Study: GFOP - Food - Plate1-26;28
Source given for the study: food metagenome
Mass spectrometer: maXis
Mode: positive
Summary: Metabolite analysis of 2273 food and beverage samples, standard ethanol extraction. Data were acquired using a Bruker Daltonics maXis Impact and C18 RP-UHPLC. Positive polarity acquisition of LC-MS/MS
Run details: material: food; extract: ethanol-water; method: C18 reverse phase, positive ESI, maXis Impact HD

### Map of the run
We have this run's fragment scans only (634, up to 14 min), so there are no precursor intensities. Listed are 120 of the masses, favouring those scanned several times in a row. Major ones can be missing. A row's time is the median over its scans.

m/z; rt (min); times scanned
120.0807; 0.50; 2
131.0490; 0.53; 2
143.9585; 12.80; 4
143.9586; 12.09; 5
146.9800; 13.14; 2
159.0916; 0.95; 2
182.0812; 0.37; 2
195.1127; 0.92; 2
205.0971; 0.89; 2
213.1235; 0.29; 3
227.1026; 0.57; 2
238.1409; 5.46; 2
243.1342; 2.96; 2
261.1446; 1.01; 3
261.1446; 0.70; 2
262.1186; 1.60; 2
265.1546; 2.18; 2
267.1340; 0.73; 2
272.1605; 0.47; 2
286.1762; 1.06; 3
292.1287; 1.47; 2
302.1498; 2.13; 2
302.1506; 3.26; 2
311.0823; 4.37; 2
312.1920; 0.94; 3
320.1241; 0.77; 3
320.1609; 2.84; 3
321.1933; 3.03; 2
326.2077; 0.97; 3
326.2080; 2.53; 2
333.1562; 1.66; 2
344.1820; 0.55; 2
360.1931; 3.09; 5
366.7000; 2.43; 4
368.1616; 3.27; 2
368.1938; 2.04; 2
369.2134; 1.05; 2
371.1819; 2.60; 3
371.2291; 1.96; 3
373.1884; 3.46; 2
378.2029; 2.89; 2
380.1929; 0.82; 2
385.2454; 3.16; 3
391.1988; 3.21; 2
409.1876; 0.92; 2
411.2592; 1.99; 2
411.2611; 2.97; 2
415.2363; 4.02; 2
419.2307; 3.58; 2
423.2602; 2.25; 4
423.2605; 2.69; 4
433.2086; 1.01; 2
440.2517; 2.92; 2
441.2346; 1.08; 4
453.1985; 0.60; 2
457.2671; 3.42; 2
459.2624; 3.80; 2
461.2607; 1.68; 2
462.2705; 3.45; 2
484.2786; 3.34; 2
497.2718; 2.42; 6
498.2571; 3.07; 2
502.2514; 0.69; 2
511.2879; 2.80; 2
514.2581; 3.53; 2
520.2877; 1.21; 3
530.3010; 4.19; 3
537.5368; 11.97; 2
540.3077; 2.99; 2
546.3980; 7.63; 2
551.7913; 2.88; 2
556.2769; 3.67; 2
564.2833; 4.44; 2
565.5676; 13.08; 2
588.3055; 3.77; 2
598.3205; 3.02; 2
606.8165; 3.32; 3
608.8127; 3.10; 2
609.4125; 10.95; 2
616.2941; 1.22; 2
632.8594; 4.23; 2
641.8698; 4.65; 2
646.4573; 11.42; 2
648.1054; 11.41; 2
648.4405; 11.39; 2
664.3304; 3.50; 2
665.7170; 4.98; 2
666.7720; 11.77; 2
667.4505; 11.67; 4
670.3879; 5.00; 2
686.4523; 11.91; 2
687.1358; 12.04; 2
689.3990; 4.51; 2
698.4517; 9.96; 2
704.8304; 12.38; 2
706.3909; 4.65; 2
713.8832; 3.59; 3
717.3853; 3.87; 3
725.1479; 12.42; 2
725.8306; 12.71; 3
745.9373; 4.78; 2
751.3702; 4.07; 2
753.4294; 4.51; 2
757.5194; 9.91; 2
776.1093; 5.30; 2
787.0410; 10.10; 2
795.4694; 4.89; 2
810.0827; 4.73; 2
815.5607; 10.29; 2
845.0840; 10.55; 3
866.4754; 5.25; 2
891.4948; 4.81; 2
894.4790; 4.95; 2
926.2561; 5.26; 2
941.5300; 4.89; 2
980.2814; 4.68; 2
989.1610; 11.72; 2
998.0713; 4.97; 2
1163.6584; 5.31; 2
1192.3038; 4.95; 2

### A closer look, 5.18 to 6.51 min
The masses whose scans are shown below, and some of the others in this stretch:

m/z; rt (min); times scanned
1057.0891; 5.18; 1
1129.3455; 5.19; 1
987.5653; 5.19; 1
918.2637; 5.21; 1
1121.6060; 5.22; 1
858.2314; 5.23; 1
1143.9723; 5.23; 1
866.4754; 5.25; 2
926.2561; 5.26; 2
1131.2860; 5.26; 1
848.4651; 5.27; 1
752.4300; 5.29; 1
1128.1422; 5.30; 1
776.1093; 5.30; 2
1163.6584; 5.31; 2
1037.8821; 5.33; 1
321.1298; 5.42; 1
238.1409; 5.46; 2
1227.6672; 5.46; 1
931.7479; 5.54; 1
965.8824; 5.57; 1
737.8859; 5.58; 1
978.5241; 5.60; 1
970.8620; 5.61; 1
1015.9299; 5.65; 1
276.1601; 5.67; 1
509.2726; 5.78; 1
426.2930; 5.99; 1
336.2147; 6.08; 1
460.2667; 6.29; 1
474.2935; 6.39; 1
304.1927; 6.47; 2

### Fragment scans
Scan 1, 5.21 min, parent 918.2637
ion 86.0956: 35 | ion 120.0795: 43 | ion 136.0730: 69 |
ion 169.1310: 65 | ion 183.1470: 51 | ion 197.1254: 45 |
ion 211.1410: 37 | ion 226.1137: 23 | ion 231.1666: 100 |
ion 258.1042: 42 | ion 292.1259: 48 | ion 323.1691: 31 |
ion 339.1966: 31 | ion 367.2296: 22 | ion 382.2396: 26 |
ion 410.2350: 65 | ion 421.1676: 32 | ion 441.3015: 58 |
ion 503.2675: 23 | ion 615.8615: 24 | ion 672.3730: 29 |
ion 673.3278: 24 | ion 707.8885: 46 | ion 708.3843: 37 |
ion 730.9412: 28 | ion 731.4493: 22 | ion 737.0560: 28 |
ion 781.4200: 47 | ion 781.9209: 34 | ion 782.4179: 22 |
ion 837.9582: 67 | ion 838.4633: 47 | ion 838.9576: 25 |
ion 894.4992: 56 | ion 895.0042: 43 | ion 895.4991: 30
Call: Small ions: 86.0956 C5H12N+. No formula scored well. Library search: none.

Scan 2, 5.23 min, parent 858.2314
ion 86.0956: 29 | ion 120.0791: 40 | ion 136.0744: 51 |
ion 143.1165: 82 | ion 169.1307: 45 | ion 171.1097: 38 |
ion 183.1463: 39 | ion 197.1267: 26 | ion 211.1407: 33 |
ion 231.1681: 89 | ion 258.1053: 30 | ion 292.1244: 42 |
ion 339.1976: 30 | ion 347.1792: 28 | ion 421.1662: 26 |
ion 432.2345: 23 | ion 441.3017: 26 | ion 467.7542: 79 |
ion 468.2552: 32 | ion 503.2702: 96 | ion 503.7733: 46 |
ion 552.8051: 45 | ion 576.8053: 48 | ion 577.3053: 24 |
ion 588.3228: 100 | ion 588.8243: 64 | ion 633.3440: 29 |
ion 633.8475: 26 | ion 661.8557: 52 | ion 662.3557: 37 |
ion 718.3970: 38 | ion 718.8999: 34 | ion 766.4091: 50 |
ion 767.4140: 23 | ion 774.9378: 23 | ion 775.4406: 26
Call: Small ions: 86.0956 C5H12N+. No formula scored well. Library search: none.

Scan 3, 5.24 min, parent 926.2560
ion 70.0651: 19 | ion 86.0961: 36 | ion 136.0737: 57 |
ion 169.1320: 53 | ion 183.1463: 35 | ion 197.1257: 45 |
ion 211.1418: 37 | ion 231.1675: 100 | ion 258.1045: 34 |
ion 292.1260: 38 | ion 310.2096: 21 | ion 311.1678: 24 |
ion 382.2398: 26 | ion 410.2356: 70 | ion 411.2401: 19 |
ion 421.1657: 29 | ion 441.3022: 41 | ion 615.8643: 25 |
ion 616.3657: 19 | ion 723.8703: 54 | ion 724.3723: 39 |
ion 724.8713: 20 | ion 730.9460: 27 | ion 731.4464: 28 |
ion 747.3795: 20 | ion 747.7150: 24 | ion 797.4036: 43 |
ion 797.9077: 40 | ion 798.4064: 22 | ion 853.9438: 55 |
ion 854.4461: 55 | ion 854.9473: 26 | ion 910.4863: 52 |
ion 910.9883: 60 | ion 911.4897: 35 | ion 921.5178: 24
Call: Small ions: 86.0961 C5H12N+, 70.0651 C4H8N+. No formula scored well. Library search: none.

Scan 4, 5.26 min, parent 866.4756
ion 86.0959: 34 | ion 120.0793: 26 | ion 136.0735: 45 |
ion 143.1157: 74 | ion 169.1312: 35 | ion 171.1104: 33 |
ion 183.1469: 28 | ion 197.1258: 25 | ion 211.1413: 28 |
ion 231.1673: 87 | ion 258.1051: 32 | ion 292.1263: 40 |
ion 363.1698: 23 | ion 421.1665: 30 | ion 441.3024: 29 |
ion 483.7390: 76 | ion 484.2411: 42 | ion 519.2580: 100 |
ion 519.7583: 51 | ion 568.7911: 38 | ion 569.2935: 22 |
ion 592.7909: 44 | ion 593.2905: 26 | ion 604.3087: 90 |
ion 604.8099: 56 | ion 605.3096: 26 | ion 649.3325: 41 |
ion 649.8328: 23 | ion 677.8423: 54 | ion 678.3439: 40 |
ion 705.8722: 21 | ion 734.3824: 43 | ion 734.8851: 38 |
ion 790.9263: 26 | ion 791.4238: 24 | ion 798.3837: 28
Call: Small ions: 86.0959 C5H12N+. No formula scored well. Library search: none.

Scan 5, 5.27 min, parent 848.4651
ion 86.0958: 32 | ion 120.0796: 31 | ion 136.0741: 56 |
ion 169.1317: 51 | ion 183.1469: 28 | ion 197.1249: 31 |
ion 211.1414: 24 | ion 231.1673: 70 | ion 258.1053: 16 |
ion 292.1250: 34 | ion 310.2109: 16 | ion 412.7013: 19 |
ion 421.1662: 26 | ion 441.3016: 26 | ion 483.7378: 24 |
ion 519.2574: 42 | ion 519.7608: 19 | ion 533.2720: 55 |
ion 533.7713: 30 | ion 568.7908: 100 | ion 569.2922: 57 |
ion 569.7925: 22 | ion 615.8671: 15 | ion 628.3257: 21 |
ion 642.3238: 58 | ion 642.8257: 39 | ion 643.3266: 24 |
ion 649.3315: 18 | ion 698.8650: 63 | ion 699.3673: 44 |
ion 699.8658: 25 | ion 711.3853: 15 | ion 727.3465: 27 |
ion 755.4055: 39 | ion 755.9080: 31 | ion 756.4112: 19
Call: Small ions: 86.0958 C5H12N+. No formula scored well. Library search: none.

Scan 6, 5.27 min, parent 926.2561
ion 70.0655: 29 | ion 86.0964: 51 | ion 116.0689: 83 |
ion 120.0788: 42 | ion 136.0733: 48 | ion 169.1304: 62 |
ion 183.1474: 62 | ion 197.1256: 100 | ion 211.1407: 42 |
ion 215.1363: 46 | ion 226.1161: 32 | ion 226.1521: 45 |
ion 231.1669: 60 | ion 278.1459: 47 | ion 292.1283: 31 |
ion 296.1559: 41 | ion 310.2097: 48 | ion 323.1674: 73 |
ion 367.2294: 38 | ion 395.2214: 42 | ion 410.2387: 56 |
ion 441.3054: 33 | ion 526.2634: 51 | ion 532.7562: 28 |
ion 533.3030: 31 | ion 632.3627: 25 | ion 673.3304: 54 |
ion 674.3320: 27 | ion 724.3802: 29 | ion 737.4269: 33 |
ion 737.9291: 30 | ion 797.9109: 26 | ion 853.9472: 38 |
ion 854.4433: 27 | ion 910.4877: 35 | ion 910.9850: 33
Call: Small ions: 116.0689 C5H10NO2+, 86.0964 C5H12N+, 70.0655 C4H8N+. No formula scored well. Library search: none.

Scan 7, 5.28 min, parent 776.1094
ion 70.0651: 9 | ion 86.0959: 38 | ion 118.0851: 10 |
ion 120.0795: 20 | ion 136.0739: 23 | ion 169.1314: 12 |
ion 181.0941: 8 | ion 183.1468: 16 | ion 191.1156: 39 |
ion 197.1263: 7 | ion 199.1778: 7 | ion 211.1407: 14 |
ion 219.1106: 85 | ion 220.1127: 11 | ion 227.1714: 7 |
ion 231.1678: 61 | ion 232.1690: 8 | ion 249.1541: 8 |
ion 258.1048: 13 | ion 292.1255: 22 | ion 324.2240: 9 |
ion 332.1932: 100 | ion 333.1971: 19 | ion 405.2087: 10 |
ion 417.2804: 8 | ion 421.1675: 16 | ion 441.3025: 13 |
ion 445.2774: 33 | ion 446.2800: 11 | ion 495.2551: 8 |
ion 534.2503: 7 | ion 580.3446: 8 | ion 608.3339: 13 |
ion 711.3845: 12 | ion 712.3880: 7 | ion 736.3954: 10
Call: Small ions: 118.0851 C5H12NO2+, 86.0959 C5H12N+, 70.0651 C4H8N+. No formula scored well. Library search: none.

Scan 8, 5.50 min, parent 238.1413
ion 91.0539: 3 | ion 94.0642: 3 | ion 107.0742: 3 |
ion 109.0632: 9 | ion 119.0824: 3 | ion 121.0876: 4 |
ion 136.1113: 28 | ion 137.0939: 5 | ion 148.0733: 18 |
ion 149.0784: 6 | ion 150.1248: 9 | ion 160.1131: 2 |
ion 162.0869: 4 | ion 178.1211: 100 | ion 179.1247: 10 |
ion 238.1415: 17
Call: Likely formula C13H19NO3 ([M+H]+, ion C13H20NO3+). This scan alone may not settle the call. (p = 0.73).
Assigned peaks:
  109.0632 C7H9O+
  121.0876 C5H13O3+
  136.1113 C9H14N+
  178.1211 C11H16NO+ (loss of C2H4O2)
  238.1415 precursor

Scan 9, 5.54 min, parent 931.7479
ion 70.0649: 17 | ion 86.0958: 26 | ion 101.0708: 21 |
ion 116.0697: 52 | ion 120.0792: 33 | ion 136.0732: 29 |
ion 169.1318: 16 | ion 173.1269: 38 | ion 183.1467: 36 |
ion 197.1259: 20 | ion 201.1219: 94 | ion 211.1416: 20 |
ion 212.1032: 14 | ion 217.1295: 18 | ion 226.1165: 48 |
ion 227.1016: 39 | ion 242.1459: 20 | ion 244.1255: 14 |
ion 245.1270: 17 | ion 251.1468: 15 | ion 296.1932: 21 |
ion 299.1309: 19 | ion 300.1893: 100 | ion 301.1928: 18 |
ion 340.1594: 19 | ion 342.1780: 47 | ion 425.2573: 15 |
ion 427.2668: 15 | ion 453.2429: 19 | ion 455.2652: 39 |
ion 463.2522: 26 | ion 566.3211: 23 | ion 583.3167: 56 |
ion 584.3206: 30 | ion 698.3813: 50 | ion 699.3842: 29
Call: Small ions: 116.0697 C5H10NO2+, 101.0708 C4H9N2O+, 86.0958 C5H12N+, 70.0649 C4H8N+. No formula scored well. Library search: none.

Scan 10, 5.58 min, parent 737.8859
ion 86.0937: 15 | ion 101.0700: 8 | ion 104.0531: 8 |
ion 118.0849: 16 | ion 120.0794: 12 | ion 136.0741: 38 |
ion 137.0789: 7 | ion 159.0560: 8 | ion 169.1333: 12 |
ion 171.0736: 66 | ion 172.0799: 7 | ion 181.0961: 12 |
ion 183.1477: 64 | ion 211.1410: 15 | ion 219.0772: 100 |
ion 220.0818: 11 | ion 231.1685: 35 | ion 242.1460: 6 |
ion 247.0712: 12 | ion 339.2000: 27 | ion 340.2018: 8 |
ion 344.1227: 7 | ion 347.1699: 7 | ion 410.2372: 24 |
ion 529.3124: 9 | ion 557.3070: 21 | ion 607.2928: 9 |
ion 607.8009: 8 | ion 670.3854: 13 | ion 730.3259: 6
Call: Small ions: 118.0849 C5H12NO2+, 101.0700 C4H9N2O+. No formula scored well. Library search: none.

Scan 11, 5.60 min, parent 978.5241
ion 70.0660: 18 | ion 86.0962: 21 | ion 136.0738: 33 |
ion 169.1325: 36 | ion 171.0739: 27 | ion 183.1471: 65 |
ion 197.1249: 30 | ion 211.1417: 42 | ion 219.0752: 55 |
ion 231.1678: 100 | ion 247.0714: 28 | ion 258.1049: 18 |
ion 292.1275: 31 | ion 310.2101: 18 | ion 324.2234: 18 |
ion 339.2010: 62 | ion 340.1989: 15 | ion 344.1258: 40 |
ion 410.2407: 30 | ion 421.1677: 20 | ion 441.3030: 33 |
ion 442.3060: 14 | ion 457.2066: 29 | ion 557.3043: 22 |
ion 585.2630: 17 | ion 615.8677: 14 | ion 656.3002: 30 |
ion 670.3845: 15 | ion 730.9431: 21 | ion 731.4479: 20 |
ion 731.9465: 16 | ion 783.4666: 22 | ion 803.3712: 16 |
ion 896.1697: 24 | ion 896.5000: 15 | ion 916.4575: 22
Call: Small ions: 86.0962 C5H12N+, 70.0660 C4H8N+. No formula scored well. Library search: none.

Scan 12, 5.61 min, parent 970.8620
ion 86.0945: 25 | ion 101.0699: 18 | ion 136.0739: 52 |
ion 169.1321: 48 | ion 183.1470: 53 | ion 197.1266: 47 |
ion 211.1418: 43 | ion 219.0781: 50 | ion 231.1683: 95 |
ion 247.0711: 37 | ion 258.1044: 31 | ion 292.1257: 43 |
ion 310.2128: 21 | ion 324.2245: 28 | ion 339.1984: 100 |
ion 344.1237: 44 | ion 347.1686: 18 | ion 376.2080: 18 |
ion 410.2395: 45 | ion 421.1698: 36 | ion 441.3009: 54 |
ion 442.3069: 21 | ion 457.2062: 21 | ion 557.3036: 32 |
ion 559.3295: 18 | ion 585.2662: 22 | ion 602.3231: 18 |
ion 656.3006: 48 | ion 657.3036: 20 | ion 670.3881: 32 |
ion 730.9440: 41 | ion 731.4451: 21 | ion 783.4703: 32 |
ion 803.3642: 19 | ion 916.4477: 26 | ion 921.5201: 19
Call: Small ions: 101.0699 C4H9N2O+, 86.0945 C5H12N+. No formula scored well. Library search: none.

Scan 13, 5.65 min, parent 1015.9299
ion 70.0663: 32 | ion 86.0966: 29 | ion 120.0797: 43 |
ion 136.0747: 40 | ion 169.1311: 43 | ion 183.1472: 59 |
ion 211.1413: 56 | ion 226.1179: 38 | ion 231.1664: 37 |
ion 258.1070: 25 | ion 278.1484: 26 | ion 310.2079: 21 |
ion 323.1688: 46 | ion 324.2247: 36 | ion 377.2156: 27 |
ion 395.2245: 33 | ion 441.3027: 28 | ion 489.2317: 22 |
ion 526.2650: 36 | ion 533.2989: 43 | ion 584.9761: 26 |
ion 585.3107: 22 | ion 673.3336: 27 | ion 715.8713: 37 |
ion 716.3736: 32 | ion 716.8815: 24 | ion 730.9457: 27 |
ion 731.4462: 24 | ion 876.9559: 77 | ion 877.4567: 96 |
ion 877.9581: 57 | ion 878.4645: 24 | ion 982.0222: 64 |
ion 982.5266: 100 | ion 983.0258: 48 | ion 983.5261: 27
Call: Small ions: 86.0966 C5H12N+, 70.0663 C4H8N+. No formula scored well. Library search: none.

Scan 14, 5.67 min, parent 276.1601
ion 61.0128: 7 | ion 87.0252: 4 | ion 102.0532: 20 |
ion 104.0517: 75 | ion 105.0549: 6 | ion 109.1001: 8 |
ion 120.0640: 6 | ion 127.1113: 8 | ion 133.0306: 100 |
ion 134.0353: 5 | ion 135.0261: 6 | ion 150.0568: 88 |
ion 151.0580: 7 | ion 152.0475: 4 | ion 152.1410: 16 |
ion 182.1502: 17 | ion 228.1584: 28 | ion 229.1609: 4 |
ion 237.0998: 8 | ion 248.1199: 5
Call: Tentative composition C16H22NO3+. This scan alone may not settle the call. Much of the strong signal is not assigned to this ion.

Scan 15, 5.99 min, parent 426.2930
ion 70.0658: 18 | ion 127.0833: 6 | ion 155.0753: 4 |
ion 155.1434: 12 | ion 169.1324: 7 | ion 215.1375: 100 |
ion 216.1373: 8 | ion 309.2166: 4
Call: Tentative composition C20H45NO6P+. This scan alone may not settle the call. Much of the strong signal is not assigned to this ion.

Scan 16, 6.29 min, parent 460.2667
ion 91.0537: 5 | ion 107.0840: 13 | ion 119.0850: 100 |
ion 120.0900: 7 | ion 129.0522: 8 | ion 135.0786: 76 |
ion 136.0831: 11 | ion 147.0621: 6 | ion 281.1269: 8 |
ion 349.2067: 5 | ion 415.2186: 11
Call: Tentative composition C26H38NO6+. This scan alone may not settle the call. (p = 0.70).
Assigned peaks:
  91.0537 C7H7+
  107.0840 C8H11+
  119.0850 C9H11+
  135.0786 C9H11O+

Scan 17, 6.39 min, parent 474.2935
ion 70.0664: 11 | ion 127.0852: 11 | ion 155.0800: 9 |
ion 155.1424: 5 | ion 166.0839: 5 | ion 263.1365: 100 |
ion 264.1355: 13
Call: Tentatively the lipid LPC O-14:1 (C22H46NO6P, [M+Na]+). Another ion of the same compound would help confirm this. (p = 0.65).
Assigned peaks:
  70.0664 C4H8N+
  155.1424 C10H19O+
  166.0839 C7H13NNaO2+
  263.1365 C10H25NaO4P+

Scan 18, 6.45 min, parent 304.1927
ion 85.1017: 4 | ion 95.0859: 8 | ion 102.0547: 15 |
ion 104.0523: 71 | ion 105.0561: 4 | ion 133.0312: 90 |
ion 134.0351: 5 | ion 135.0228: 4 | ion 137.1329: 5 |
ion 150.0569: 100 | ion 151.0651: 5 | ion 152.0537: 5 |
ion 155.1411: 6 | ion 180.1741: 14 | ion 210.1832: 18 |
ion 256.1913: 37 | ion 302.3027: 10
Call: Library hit: CCCCCCCCCC(=O)NC(CCSC)C(=O)O; C15H29NO3S; [M+H]+.
Assigned peaks:
  85.1017 C6H13+
  95.0859 C7H11+
  102.0547 C4H8NO2+
  104.0523 C4H10NS+
  133.0312 C5H9O2S+
  137.1329 C10H17+
  150.0569 C5H12NO2S+
  152.0537 C8H10NS+
  155.1411 C10H19O+
  180.1741 C12H22N+
  210.1832 C13H24NO+ (loss of C2H6O2S)
  256.1913 C14H26NO3+ (loss of CH4S)

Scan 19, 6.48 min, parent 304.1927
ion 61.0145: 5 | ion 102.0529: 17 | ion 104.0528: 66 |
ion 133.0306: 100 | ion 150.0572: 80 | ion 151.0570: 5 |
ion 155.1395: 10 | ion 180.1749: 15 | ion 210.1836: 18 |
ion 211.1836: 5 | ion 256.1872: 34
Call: C15H29NO3S, [M+H]+, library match (level 2). SMILES CCCCCCCCCC(=O)NC(CCSC)C(=O)O.
Assigned peaks:
  104.0528 C4H10NS+
  133.0306 C5H9O2S+
  150.0572 C5H12NO2S+
  151.0570 C9H11S+
  180.1749 C12H22N+
  210.1836 C13H24NO+ (loss of C2H6O2S)

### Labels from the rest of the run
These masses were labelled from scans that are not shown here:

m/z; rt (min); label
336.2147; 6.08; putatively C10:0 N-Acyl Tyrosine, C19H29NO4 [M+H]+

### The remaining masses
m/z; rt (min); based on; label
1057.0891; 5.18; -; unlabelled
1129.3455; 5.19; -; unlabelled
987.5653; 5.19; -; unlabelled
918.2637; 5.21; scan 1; unlabelled
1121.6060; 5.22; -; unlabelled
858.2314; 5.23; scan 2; unlabelled
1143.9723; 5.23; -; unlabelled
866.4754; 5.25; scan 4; unlabelled
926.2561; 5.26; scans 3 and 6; unlabelled
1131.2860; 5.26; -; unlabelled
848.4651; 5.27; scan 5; unlabelled
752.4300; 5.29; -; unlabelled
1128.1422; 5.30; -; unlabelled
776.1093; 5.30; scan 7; unlabelled
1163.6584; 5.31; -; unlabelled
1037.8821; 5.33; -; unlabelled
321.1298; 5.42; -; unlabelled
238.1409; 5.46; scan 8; probably C13H19NO3 [M+H]+
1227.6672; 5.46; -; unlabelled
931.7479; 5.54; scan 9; unlabelled
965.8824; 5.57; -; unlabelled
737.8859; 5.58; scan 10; unlabelled
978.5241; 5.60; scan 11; unlabelled
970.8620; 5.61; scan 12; unlabelled
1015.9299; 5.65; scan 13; unlabelled
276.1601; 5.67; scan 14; tentatively C16H22NO3+ (the spectrum may be mixed)
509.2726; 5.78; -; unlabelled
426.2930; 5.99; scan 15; tentatively C20H45NO6P+ (the spectrum may be mixed)
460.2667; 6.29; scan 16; tentatively C26H38NO6+
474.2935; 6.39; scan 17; tentatively LPC O-14:1, C22H46NO6P [M+Na]+
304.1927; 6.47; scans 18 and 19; putatively CCCCCCCCCC(=O)NC(CCSC)C(=O)O, C15H29NO3S [M+H]+